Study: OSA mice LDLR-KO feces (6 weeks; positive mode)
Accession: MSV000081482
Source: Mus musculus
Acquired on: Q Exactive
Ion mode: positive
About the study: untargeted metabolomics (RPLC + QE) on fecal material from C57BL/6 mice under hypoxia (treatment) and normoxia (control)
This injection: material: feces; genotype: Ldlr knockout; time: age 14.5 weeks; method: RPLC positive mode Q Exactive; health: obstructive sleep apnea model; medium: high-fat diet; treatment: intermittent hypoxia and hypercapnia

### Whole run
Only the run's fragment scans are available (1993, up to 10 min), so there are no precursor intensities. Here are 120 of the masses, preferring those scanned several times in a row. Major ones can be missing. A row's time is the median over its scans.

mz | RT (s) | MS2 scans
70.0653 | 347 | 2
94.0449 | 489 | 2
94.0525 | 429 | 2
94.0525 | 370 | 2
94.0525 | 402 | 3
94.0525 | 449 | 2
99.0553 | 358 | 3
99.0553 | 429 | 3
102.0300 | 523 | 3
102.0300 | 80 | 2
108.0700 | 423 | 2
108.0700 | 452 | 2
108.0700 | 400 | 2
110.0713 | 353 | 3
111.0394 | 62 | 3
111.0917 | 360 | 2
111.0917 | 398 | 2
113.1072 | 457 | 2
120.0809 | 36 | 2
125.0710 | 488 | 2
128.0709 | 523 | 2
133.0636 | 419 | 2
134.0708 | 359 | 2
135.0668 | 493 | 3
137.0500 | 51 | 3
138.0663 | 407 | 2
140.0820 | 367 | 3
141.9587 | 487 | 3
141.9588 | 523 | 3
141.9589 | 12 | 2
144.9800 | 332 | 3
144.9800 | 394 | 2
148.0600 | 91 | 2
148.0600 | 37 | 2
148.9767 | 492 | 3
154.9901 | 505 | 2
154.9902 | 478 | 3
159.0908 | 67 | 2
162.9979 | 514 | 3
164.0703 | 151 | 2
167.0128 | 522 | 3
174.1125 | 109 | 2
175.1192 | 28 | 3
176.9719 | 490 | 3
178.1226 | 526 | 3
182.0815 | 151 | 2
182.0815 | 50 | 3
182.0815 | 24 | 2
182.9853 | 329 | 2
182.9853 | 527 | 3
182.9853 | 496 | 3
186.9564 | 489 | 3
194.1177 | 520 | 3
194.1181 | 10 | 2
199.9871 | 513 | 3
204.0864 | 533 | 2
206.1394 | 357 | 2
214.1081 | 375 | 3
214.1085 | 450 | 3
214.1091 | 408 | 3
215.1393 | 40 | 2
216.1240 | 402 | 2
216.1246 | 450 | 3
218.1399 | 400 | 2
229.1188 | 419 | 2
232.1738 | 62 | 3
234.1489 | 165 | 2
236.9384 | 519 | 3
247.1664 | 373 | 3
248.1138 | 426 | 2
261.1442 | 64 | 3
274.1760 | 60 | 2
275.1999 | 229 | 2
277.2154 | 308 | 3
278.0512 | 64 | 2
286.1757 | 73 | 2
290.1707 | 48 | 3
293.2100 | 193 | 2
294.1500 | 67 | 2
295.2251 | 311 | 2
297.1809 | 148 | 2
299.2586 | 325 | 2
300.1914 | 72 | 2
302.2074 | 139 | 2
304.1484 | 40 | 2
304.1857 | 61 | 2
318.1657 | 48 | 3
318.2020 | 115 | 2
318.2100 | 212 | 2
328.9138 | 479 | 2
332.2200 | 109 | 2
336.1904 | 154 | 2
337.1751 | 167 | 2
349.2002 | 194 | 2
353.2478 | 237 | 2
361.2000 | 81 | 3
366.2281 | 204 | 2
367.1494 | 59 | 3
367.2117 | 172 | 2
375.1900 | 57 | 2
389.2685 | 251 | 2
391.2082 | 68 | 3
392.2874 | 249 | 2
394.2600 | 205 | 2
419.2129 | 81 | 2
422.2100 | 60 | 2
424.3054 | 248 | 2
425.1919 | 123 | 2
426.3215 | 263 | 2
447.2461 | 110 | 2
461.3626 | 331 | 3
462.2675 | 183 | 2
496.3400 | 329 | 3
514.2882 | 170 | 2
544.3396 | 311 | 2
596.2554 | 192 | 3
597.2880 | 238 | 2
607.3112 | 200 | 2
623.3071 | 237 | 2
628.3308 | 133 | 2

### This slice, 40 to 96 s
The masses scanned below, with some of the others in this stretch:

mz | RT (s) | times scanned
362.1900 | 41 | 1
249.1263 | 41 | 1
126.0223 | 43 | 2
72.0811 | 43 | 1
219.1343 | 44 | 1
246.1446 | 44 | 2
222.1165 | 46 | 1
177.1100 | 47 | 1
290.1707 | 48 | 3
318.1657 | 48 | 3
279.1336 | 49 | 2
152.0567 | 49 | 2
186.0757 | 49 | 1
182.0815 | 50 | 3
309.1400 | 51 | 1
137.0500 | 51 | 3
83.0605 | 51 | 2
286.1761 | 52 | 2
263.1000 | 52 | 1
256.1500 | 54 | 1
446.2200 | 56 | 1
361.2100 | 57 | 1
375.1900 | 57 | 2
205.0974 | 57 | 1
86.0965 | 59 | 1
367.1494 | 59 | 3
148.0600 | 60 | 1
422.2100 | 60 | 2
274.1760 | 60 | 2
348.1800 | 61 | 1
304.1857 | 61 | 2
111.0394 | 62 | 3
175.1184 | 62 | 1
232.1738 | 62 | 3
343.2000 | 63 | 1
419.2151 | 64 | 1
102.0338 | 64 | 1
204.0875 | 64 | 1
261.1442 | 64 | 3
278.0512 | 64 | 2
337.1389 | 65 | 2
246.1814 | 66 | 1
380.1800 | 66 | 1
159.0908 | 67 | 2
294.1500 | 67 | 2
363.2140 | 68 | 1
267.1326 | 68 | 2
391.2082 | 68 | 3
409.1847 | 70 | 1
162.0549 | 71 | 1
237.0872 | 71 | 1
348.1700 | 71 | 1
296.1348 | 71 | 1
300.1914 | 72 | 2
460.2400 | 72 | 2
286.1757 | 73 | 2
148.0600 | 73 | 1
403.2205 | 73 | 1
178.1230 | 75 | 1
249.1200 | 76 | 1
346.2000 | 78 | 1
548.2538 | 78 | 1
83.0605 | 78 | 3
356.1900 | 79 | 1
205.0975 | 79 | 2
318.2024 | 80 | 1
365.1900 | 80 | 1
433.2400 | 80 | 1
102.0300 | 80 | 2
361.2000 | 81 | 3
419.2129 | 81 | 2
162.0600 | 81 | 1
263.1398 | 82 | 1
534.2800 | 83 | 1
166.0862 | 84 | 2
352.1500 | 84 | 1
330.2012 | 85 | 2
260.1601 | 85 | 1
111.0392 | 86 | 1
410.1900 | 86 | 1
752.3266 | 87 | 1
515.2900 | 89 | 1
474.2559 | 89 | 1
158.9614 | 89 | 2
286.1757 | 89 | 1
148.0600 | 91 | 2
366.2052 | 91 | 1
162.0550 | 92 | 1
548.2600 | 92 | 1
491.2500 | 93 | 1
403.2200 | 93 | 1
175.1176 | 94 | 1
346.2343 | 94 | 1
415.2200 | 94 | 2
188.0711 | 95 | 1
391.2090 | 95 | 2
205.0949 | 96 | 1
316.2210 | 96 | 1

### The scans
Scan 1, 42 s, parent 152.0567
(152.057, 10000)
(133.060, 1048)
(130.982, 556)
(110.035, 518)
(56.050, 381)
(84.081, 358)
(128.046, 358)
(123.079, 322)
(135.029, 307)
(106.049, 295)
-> Ion formula C5H6N5O+; adduct and structure open.

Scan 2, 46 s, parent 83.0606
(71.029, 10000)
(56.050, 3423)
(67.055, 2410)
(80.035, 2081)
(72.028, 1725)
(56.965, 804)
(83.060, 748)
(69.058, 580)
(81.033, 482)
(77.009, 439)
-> Ion formula C4H7N2+; adduct and structure open. May be an in-source fragment. Some main peaks are unassigned, so the spectrum may be mixed.

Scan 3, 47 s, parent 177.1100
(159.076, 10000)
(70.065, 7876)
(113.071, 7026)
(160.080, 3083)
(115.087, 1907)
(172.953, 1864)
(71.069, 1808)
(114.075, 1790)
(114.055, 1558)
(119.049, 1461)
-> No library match. Formula: undetermined. Fragments with one fitting formula: 115.087 C5H11N2O+, 70.065 C4H8N+. Often a marker: 70.065 (proline immonium); isomers are possible.

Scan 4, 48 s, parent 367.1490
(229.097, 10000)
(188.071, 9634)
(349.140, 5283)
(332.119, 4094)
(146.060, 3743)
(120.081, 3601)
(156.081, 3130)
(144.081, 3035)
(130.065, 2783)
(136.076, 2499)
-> [M+H]+ of C17H22N2O7; probably 1-beta-D-Glucopyranosyl-L-tryptophan, NC(Cc1cn(C2OC(CO)C(O)C(O)C2O)c2ccccc12)C(=O)O or a near isomer. Estimated probability 0.79.
Peak assignments: 120.081 C8H10N+; 130.065 C9H8N+; 136.076 C8H10NO+; 144.081 C10H10N+; 146.060 C9H8NO+; 156.081 C11H10N+; 188.071 C11H10NO2+; 229.097 C13H13N2O2+; 349.140 C17H21N2O6+

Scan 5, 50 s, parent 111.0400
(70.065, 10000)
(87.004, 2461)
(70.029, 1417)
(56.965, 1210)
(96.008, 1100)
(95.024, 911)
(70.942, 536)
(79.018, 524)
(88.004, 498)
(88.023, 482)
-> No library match. Formula: undetermined.

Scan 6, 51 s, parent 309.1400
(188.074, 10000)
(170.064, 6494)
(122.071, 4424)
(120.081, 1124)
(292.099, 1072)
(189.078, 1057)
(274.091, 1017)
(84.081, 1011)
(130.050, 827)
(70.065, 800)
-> Tentatively Cc1ncc(C[n+]2c(CCO)sc(CCO)c2C)c(N)n1 (C14H21N4O2S, [M]+). Estimated probability 0.54. Class: Diazines.
Peak assignments: 70.065 C4H8N+; 84.081 C5H10N+; 120.081 C8H10N+; 122.071 C6H8N3+; 170.064 C8H12NOS+; 188.074 C8H14NO2S+
Possible structures for C14H21N4O2S [M]+ (probability): Cc1ncc(C[n+]2c(CCO)sc(CCO)c2C)c(N)n1 (54%); Cc1ncc(C[n+]2c(C(C)O)sc(CCO)c2C)c(N)n1 (3%); other (43%)

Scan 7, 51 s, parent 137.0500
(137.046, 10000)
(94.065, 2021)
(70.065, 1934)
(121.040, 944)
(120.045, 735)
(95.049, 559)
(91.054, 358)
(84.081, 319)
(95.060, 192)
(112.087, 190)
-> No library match. Formula: undetermined.

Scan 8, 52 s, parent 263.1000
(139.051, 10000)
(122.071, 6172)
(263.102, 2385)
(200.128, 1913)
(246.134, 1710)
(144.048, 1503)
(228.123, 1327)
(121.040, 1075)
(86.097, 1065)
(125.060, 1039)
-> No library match. Formula: undetermined. Fragments with one fitting formula: 86.097 C5H12N+.

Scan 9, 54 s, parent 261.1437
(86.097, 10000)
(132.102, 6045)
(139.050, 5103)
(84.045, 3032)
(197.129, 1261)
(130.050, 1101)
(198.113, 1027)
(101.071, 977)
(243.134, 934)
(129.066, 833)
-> [M+H]+ of C11H20N2O5; probably gamma-Glutamylleucine, CC(C)CC(NC(=O)CCC(N)C(=O)O)C(=O)O or a near isomer. Estimated probability 0.76. Class: Carboxylic acids and derivatives.
Peak assignments: 84.045 C4H6NO+; 86.097 C5H12N+; 101.071 C4H9N2O+; 129.066 C5H9N2O2+; 130.050 C5H8NO3+; 132.102 C6H14NO2+; 139.050 C6H7N2O2+; 197.129 C10H17N2O2+; 198.113 C10H16NO3+; 243.134 C11H19N2O4+
Possible structures for C11H20N2O5 [M+H]+ (probability): gamma-Glutamylleucine, CC(C)CC(NC(=O)CCC(N)C(=O)O)C(=O)O (18%); gamma-Glu-Ile, CCC(C)C(NC(=O)CCC(N)C(=O)O)C(=O)O (17%); other (65%)

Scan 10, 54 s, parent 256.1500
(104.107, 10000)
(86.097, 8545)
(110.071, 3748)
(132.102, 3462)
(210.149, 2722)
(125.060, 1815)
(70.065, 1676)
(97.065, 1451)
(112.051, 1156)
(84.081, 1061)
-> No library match. Formula: undetermined. Fragments with one fitting formula: 104.107 C5H14NO+, 86.097 C5H12N+, 84.081 C5H10N+, 70.065 C4H8N+. Often a marker: 104.107 (choline), 70.065 (proline immonium); isomers are possible.

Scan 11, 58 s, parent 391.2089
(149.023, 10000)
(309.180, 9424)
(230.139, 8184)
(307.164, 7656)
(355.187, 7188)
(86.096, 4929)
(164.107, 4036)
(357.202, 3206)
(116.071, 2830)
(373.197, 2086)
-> Likely formula C17H30N2O8 ([M+H]+, ion C17H31N2O8+). Estimated probability 0.87. Class: Carboxylic acids and derivatives. A better scan would help confirm this.
Peak assignments: 86.096 C5H12N+; 116.071 C5H10NO2+; 149.023 C8H5O3+; 164.107 C10H14NO+; 230.139 C11H20NO4+; 307.164 C16H23N2O4+; 309.180 C16H25N2O4+; 355.187 C17H27N2O6+; 373.197 C17H29N2O7+

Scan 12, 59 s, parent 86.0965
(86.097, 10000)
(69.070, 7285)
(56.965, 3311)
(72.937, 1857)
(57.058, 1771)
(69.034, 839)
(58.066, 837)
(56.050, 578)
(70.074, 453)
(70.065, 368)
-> Likely formula C5H11N ([M+H]+, ion C5H12N+). Estimated probability 0.75.
Peak assignments: 56.050 C3H6N+; 58.066 C3H8N+; 69.070 C5H9+; 70.065 C4H8N+; 86.097 C5H12N+ precursor
Possible structures for C5H11N [M+H]+ (probability): Piperidine, C1CCNCC1 (16%); pentan-2-imine, CCCC(C)=N (7%); other (77%)

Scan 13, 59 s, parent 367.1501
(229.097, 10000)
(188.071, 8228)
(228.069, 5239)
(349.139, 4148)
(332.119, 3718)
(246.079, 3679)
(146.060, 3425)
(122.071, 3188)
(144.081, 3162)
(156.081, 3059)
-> [M+H]+ of C17H22N2O7; probably 1-beta-D-Glucopyranosyl-L-tryptophan, NC(Cc1cn(C2OC(CO)C(O)C(O)C2O)c2ccccc12)C(=O)O or a near isomer. Estimated probability 0.82.
Peak assignments: 144.081 C10H10N+; 146.060 C9H8NO+; 156.081 C11H10N+; 188.071 C11H10NO2+; 229.097 C13H13N2O2+; 349.139 C17H21N2O6+

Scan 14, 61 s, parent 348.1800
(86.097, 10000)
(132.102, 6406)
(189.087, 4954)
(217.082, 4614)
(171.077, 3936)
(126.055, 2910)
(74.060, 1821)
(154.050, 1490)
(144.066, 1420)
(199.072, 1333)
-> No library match. Formula: undetermined. Fragments with one fitting formula: 144.066 C6H10NO3+, 86.097 C5H12N+, 74.060 C3H8NO+. Often a marker: 86.097 (leucine or isoleucine immonium); isomers are possible.

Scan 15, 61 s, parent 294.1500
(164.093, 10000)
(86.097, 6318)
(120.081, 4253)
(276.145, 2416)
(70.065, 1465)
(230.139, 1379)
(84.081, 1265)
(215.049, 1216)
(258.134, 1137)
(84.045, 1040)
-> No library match. Formula: undetermined. Fragments with one fitting formula: 120.081 C8H10N+, 86.097 C5H12N+, 84.081 C5H10N+, 84.045 C4H6NO+, 70.065 C4H8N+. Often a marker: 120.081 (phenylalanine immonium), 86.097 (leucine or isoleucine immonium); isomers are possible.

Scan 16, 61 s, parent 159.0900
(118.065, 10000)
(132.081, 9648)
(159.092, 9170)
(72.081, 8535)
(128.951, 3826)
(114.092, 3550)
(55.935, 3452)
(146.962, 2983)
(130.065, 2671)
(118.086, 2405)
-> Ion formula C10H11N2+; adduct and structure open.

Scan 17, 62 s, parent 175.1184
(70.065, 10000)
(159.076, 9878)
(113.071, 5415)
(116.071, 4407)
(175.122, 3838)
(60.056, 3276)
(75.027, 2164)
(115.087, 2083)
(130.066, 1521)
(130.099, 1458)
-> Likely Arginine, NC(N)=NCCCC(N)C(=O)O (C6H14N4O2, [M+H]+). Estimated probability 0.70.
Peak assignments: 70.065 C4H8N+; 113.071 C5H9N2O+; 115.087 C5H11N2O+; 116.071 C5H10NO2+ (*CCCC(N)C(=O)O)
Possible structures for C6H14N4O2 [M+H]+ (probability): Arginine, NC(N)=NCCCC(N)C(=O)O (70%); other (30%)

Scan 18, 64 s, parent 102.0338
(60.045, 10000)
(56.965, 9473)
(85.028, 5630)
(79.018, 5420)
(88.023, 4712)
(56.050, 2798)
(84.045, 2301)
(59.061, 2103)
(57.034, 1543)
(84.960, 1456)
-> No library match. Formula: undetermined.

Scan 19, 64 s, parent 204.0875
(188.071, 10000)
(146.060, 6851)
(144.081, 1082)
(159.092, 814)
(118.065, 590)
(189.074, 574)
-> Best ion formula, uncertain: C8H14NO5+. A better scan would help confirm this. Some main peaks are unassigned, so the spectrum may be mixed.

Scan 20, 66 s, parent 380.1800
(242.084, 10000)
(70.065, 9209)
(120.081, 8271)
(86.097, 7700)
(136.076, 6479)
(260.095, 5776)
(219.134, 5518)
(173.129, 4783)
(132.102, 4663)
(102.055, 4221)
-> Best ion formula, uncertain: C18H26N3O6+. Estimated probability 0.87. Class: Carboxylic acids and derivatives. A better scan would help confirm this.
Peak assignments: 70.065 C4H8N+; 86.097 C5H12N+; 102.055 C4H8NO2+; 120.081 C8H10N+; 132.102 C6H14NO2+; 136.076 C8H10NO+; 173.129 C8H17N2O2+; 219.134 C9H19N2O4+

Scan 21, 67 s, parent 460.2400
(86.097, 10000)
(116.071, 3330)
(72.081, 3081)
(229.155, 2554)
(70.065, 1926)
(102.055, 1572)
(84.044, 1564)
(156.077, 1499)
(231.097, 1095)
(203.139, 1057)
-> Likely formula C19H33N5O8 ([M+H]+, ion C19H34N5O8+). A better scan would help confirm this. Estimated probability 0.81.
Peak assignments: 70.065 C4H8N+; 72.081 C4H10N+; 84.044 C4H6NO+; 86.097 C5H12N+; 102.055 C4H8NO2+; 116.071 C5H10NO2+; 156.077 C6H10N3O2+; 203.139 C9H19N2O3+; 229.155 C11H21N2O3+; 231.097 C9H15N2O5+

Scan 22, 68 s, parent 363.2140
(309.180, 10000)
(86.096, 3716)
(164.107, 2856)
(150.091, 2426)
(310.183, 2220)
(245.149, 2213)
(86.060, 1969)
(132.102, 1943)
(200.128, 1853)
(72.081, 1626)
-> Likely formula C16H30N2O7 ([M+H]+, ion C16H31N2O7+). Estimated probability 0.85.
Peak assignments: 72.081 C4H10N+; 86.060 C4H8NO+; 86.096 C5H12N+; 132.102 C6H14NO2+; 150.091 C9H12NO+; 164.107 C10H14NO+; 200.128 C10H18NO3+; 245.149 C11H21N2O4+; 309.180 C16H25N2O4+

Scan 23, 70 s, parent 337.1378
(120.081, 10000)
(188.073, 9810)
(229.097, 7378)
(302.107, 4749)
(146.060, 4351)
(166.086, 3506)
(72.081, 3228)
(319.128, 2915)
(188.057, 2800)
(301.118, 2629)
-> Likely formula C16H20N2O6 ([M+H]+, ion C16H21N2O6+). A better scan would help confirm this. Estimated probability 0.84.
Peak assignments: 72.081 C4H10N+; 120.081 C8H10N+; 146.060 C9H8NO+; 166.086 C9H12NO2+; 188.057 C7H10NO5+; 229.097 C13H13N2O2+; 301.118 C16H17N2O4+; 319.128 C16H19N2O5+

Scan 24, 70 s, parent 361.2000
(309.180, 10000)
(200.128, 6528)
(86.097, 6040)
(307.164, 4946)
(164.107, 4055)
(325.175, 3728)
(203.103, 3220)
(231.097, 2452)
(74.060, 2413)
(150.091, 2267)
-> Best ion formula, uncertain: C16H29N2O7+. A better scan would help confirm this. Estimated probability 0.74.
Peak assignments: 74.060 C3H8NO+; 86.097 C5H12N+; 150.091 C9H12NO+; 164.107 C10H14NO+; 200.128 C10H18NO3+; 203.103 C8H15N2O4+; 231.097 C9H15N2O5+; 307.164 C16H23N2O4+; 325.175 C16H25N2O5+

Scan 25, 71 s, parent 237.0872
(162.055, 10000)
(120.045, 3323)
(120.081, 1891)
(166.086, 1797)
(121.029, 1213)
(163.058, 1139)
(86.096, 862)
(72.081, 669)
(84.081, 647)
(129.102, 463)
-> Likely 2-[(4-acetamidobenzoyl)amino]acetic acid, CC(=O)Nc1ccc(C(=O)NCC(=O)O)cc1 (C11H12N2O4, [M+H]+). Estimated probability 0.73. Class: Benzene and substituted derivatives.
Peak assignments: 84.081 C5H10N+; 120.045 C7H6NO+; 120.081 C8H10N+; 121.029 C7H5O2+; 162.055 C9H8NO2+ (*C(=O)c1ccc(NC(C)=O)cc1); 166.086 C9H12NO2+
Possible structures for C11H12N2O4 [M+H]+ (probability): 2-[(4-acetamidobenzoyl)amino]acetic acid, CC(=O)Nc1ccc(C(=O)NCC(=O)O)cc1 (73%); other (27%)

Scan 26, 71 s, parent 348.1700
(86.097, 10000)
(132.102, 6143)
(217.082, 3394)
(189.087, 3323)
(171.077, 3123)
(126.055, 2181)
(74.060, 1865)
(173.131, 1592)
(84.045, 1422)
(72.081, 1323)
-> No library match. Formula: undetermined. Fragments with one fitting formula: 86.097 C5H12N+, 84.045 C4H6NO+, 74.060 C3H8NO+, 72.081 C4H10N+. Often a marker: 86.097 (leucine or isoleucine immonium); isomers are possible.

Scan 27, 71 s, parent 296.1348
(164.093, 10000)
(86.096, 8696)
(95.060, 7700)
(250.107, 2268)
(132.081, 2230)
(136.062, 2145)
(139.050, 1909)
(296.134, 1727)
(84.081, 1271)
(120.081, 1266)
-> Best ion formula, uncertain: C12H18N5O4+. Estimated probability 0.66.
Peak assignments: 84.081 C5H10N+; 86.096 C5H12N+; 95.060 C5H7N2+; 120.081 C8H10N+; 132.081 C9H10N+; 136.062 C5H6N5+; 139.050 C6H7N2O2+; 164.093 C7H10N5+; 296.134 C12H18N5O4+ precursor
Possible structures for C12H17N5O4 [M+H]+ (probability): N6,N6-Dimethyladenosine, CN(C)c1ncnc2c1ncn2C1OC(CO)C(O)C1O (26%); other (74%)

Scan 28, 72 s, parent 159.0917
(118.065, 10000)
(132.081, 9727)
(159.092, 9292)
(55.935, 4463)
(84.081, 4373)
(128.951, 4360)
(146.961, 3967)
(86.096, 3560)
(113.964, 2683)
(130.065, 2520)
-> Ion formula C10H11N2+; adduct and structure open.

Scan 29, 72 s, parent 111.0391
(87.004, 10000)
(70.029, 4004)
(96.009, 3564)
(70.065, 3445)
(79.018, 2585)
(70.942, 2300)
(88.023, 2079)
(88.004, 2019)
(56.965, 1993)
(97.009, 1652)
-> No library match. Formula: undetermined.

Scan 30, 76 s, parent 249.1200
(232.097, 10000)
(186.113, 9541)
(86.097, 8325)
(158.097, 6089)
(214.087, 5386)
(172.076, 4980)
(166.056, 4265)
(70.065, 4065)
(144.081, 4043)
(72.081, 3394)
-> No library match. Formula: undetermined. Fragments with one fitting formula: 86.097 C5H12N+, 72.081 C4H10N+, 70.065 C4H8N+. Often a marker: 86.097 (leucine or isoleucine immonium), 70.065 (proline immonium); isomers are possible.

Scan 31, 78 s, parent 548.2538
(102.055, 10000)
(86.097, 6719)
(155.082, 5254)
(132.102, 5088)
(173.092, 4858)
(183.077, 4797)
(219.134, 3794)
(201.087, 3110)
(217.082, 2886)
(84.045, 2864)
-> Likely formula C22H37N5O11 ([M+H]+, ion C22H38N5O11+). Estimated probability 0.90.
Peak assignments: 84.045 C4H6NO+; 86.097 C5H12N+; 102.055 C4H8NO2+; 132.102 C6H14NO2+; 155.082 C7H11N2O2+; 173.092 C7H13N2O3+; 183.077 C8H11N2O3+; 201.087 C8H13N2O4+; 217.082 C8H13N2O5+; 219.134 C9H19N2O4+

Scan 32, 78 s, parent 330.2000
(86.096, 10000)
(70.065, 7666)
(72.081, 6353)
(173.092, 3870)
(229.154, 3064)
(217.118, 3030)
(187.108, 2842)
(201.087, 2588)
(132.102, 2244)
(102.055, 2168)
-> Likely formula C15H27N3O5 ([M+H]+, ion C15H28N3O5+). Estimated probability 0.86.
Peak assignments: 70.065 C4H8N+; 72.081 C4H10N+; 86.096 C5H12N+; 102.055 C4H8NO2+; 132.102 C6H14NO2+; 173.092 C7H13N2O3+; 187.108 C8H15N2O3+; 201.087 C8H13N2O4+; 217.118 C9H17N2O4+; 229.154 C11H21N2O3+

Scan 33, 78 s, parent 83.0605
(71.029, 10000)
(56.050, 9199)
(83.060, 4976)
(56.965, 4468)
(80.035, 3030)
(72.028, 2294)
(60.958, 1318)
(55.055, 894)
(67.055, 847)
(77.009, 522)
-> Best ion formula, uncertain: C4H7N2+. A better scan would help confirm this. Some main peaks are unassigned, so the spectrum may be mixed.

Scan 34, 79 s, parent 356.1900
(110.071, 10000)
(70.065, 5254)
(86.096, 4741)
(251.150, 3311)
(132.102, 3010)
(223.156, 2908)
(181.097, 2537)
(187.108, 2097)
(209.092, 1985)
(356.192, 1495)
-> [M+H]+ of C15H25N5O5; a weak lead is CCC(C)C(NC(=O)C(N)Cc1cnc[nH]1)C(=O)NC(CO)C(=O)O or something close to it. Estimated probability 0.50. Class: Polypeptides.
Peak assignments: 70.065 C4H8N+; 86.096 C5H12N+; 110.071 C5H8N3+; 132.102 C6H14NO2+; 181.097 C9H13N2O2+; 187.108 C8H15N2O3+; 209.092 C10H13N2O3+; 251.150 C12H19N4O2+; 356.192 C15H26N5O5+ precursor

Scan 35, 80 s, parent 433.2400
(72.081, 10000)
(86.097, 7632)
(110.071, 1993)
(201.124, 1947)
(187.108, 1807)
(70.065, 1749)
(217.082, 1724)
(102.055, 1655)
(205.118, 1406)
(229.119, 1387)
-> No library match. Formula: undetermined. Fragments with one fitting formula: 102.055 C4H8NO2+, 86.097 C5H12N+, 72.081 C4H10N+, 70.065 C4H8N+. Often a marker: 86.097 (leucine or isoleucine immonium), 70.065 (proline immonium); isomers are possible.

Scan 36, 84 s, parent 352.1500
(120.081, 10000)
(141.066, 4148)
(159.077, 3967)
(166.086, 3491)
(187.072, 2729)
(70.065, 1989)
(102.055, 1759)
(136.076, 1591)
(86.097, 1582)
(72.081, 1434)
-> [M+H]+ of C16H21N3O6; a weak lead is Ala-Asp-Phe, CC(N)C(=O)NC(CC(=O)O)C(=O)NC(Cc1ccccc1)C(=O)O or something close to it. Estimated probability 0.63.
Peak assignments: 70.065 C4H8N+; 72.081 C4H10N+; 86.097 C5H12N+; 102.055 C4H8NO2+; 120.081 C8H10N+; 136.076 C8H10NO+; 141.066 C6H9N2O2+; 159.077 C6H11N2O3+; 166.086 C9H12NO2+; 187.072 C7H11N2O4+

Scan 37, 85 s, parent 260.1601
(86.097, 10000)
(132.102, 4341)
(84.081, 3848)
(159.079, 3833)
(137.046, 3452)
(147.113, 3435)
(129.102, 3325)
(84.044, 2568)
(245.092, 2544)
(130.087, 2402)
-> Best ion formula, uncertain: C11H22N3O4+. Estimated probability 0.55.
Peak assignments: 84.044 C4H6NO+; 84.081 C5H10N+; 86.097 C5H12N+; 129.102 C6H13N2O+; 130.087 C6H12NO2+; 132.102 C6H14NO2+; 147.113 C6H15N2O2+

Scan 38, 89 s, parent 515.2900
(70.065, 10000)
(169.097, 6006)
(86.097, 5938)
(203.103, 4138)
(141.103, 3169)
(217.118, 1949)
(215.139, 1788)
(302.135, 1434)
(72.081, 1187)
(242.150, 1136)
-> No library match. Formula: undetermined. Fragments with one fitting formula: 86.097 C5H12N+, 72.081 C4H10N+, 70.065 C4H8N+. Often a marker: 86.097 (leucine or isoleucine immonium), 70.065 (proline immonium); isomers are possible.

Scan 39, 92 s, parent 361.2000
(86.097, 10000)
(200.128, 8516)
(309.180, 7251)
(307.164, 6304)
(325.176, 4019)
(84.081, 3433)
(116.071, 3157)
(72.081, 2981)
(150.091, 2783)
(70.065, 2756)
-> Likely formula C16H28N2O7 ([M+H]+, ion C16H29N2O7+). Estimated probability 0.81.
Peak assignments: 70.065 C4H8N+; 72.081 C4H10N+; 84.081 C5H10N+; 86.097 C5H12N+; 116.071 C5H10NO2+; 150.091 C9H12NO+; 200.128 C10H18NO3+; 307.164 C16H23N2O4+; 325.176 C16H25N2O5+

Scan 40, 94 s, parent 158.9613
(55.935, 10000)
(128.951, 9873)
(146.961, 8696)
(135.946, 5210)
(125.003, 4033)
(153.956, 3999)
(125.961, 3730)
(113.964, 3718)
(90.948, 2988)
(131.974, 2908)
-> Reads as salt cluster ion. Estimated probability 0.80.

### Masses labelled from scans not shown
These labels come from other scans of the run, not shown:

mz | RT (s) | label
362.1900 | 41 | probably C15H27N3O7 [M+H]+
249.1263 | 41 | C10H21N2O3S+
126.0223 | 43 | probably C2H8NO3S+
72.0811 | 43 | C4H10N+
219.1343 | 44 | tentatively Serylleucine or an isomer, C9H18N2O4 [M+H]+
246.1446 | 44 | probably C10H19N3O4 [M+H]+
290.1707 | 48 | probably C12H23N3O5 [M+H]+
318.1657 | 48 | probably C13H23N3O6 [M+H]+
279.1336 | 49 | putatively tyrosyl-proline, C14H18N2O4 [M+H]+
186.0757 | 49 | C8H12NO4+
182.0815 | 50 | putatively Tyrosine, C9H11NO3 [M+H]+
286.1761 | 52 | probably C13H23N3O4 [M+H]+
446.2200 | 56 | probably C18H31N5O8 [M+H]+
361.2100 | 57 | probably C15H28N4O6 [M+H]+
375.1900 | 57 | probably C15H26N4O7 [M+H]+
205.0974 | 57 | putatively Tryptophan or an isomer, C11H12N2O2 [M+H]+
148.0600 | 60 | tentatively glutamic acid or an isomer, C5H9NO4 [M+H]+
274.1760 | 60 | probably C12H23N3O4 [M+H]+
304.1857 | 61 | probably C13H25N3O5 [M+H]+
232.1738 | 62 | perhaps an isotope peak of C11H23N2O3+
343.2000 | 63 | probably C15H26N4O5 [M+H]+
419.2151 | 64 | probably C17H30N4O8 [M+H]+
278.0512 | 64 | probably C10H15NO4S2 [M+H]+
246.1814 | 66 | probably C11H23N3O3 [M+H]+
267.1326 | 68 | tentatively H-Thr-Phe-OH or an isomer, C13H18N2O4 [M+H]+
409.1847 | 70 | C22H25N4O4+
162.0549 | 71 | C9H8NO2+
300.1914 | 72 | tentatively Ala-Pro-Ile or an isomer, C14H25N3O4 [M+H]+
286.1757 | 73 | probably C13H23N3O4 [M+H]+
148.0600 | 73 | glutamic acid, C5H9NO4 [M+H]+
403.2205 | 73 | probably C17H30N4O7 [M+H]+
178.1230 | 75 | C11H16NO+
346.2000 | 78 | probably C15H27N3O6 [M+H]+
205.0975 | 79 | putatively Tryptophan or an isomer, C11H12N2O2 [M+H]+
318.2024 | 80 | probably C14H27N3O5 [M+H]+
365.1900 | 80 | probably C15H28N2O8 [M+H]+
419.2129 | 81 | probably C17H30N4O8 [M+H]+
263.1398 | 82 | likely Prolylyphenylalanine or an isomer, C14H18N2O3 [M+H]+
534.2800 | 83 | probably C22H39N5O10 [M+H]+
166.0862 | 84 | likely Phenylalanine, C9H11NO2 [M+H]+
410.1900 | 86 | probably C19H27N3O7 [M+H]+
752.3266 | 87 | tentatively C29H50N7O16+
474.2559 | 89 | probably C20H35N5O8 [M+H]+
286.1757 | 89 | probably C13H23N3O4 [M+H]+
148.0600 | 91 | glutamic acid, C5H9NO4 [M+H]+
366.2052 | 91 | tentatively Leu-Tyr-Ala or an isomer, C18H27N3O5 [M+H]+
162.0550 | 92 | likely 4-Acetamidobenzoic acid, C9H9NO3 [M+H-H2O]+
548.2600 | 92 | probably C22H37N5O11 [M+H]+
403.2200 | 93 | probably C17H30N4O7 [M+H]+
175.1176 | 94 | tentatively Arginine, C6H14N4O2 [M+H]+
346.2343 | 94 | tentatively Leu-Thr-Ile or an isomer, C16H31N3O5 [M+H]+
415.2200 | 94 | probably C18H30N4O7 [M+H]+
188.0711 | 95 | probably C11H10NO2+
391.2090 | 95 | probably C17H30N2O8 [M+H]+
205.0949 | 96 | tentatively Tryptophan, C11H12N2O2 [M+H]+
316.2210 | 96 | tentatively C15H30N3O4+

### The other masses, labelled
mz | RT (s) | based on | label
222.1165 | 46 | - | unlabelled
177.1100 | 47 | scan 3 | unlabelled
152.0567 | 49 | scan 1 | probably C5H6N5O+
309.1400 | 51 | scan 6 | tentatively Cc1ncc(C[n+]2c(CCO)sc(CCO)c2C)c(N)n1, C14H21N4O2S [M]+
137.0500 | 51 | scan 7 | unlabelled
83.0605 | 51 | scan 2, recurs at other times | probably C4H7N2+ (the spectrum may be mixed) (perhaps background, or a peak's tail)
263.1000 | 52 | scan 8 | unlabelled
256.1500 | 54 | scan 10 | unlabelled
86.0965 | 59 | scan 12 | probably C5H11N [M+H]+
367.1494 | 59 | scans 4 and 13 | likely 1-beta-D-Glucopyranosyl-L-tryptophan or an isomer, C17H22N2O7 [M+H]+
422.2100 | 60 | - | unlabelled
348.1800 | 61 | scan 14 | unlabelled
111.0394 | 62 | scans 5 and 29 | unlabelled
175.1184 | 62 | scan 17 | likely Arginine, C6H14N4O2 [M+H]+
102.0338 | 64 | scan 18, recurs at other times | unlabelled (perhaps background, or a peak's tail)
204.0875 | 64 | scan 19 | tentatively C8H14NO5+ (the spectrum may be mixed)
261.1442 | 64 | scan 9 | likely gamma-Glutamylleucine or an isomer, C11H20N2O5 [M+H]+
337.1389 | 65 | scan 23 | probably C16H20N2O6 [M+H]+
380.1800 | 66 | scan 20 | tentatively C18H26N3O6+
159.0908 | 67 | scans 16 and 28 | probably C10H11N2+
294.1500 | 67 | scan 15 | unlabelled
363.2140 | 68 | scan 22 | probably C16H30N2O7 [M+H]+
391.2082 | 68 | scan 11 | probably C17H30N2O8 [M+H]+
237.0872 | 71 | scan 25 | likely 2-[(4-acetamidobenzoyl)amino]acetic acid, C11H12N2O4 [M+H]+
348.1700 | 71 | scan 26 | unlabelled
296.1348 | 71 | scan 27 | tentatively C12H18N5O4+
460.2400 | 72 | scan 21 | probably C19H33N5O8 [M+H]+
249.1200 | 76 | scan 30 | unlabelled
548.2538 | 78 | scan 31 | probably C22H37N5O11 [M+H]+
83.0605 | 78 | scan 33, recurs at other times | tentatively C4H7N2+ (the spectrum may be mixed) (perhaps background, or a peak's tail)
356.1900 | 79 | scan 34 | tentatively CCC(C)C(NC(=O)C(N)Cc1cnc[nH]1)C(=O)NC(CO)C(=O)O or an isomer, C15H25N5O5 [M+H]+
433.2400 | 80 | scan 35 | unlabelled
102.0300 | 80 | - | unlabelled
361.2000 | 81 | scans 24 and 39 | probably C16H28N2O7 [M+H]+
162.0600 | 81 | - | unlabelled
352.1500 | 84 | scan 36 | tentatively Ala-Asp-Phe or an isomer, C16H21N3O6 [M+H]+
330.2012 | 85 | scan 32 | probably C15H27N3O5 [M+H]+
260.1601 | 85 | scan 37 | tentatively C11H22N3O4+
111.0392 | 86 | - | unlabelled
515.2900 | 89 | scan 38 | unlabelled
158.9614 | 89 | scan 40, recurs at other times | probably a salt cluster ion (perhaps background, or a peak's tail)
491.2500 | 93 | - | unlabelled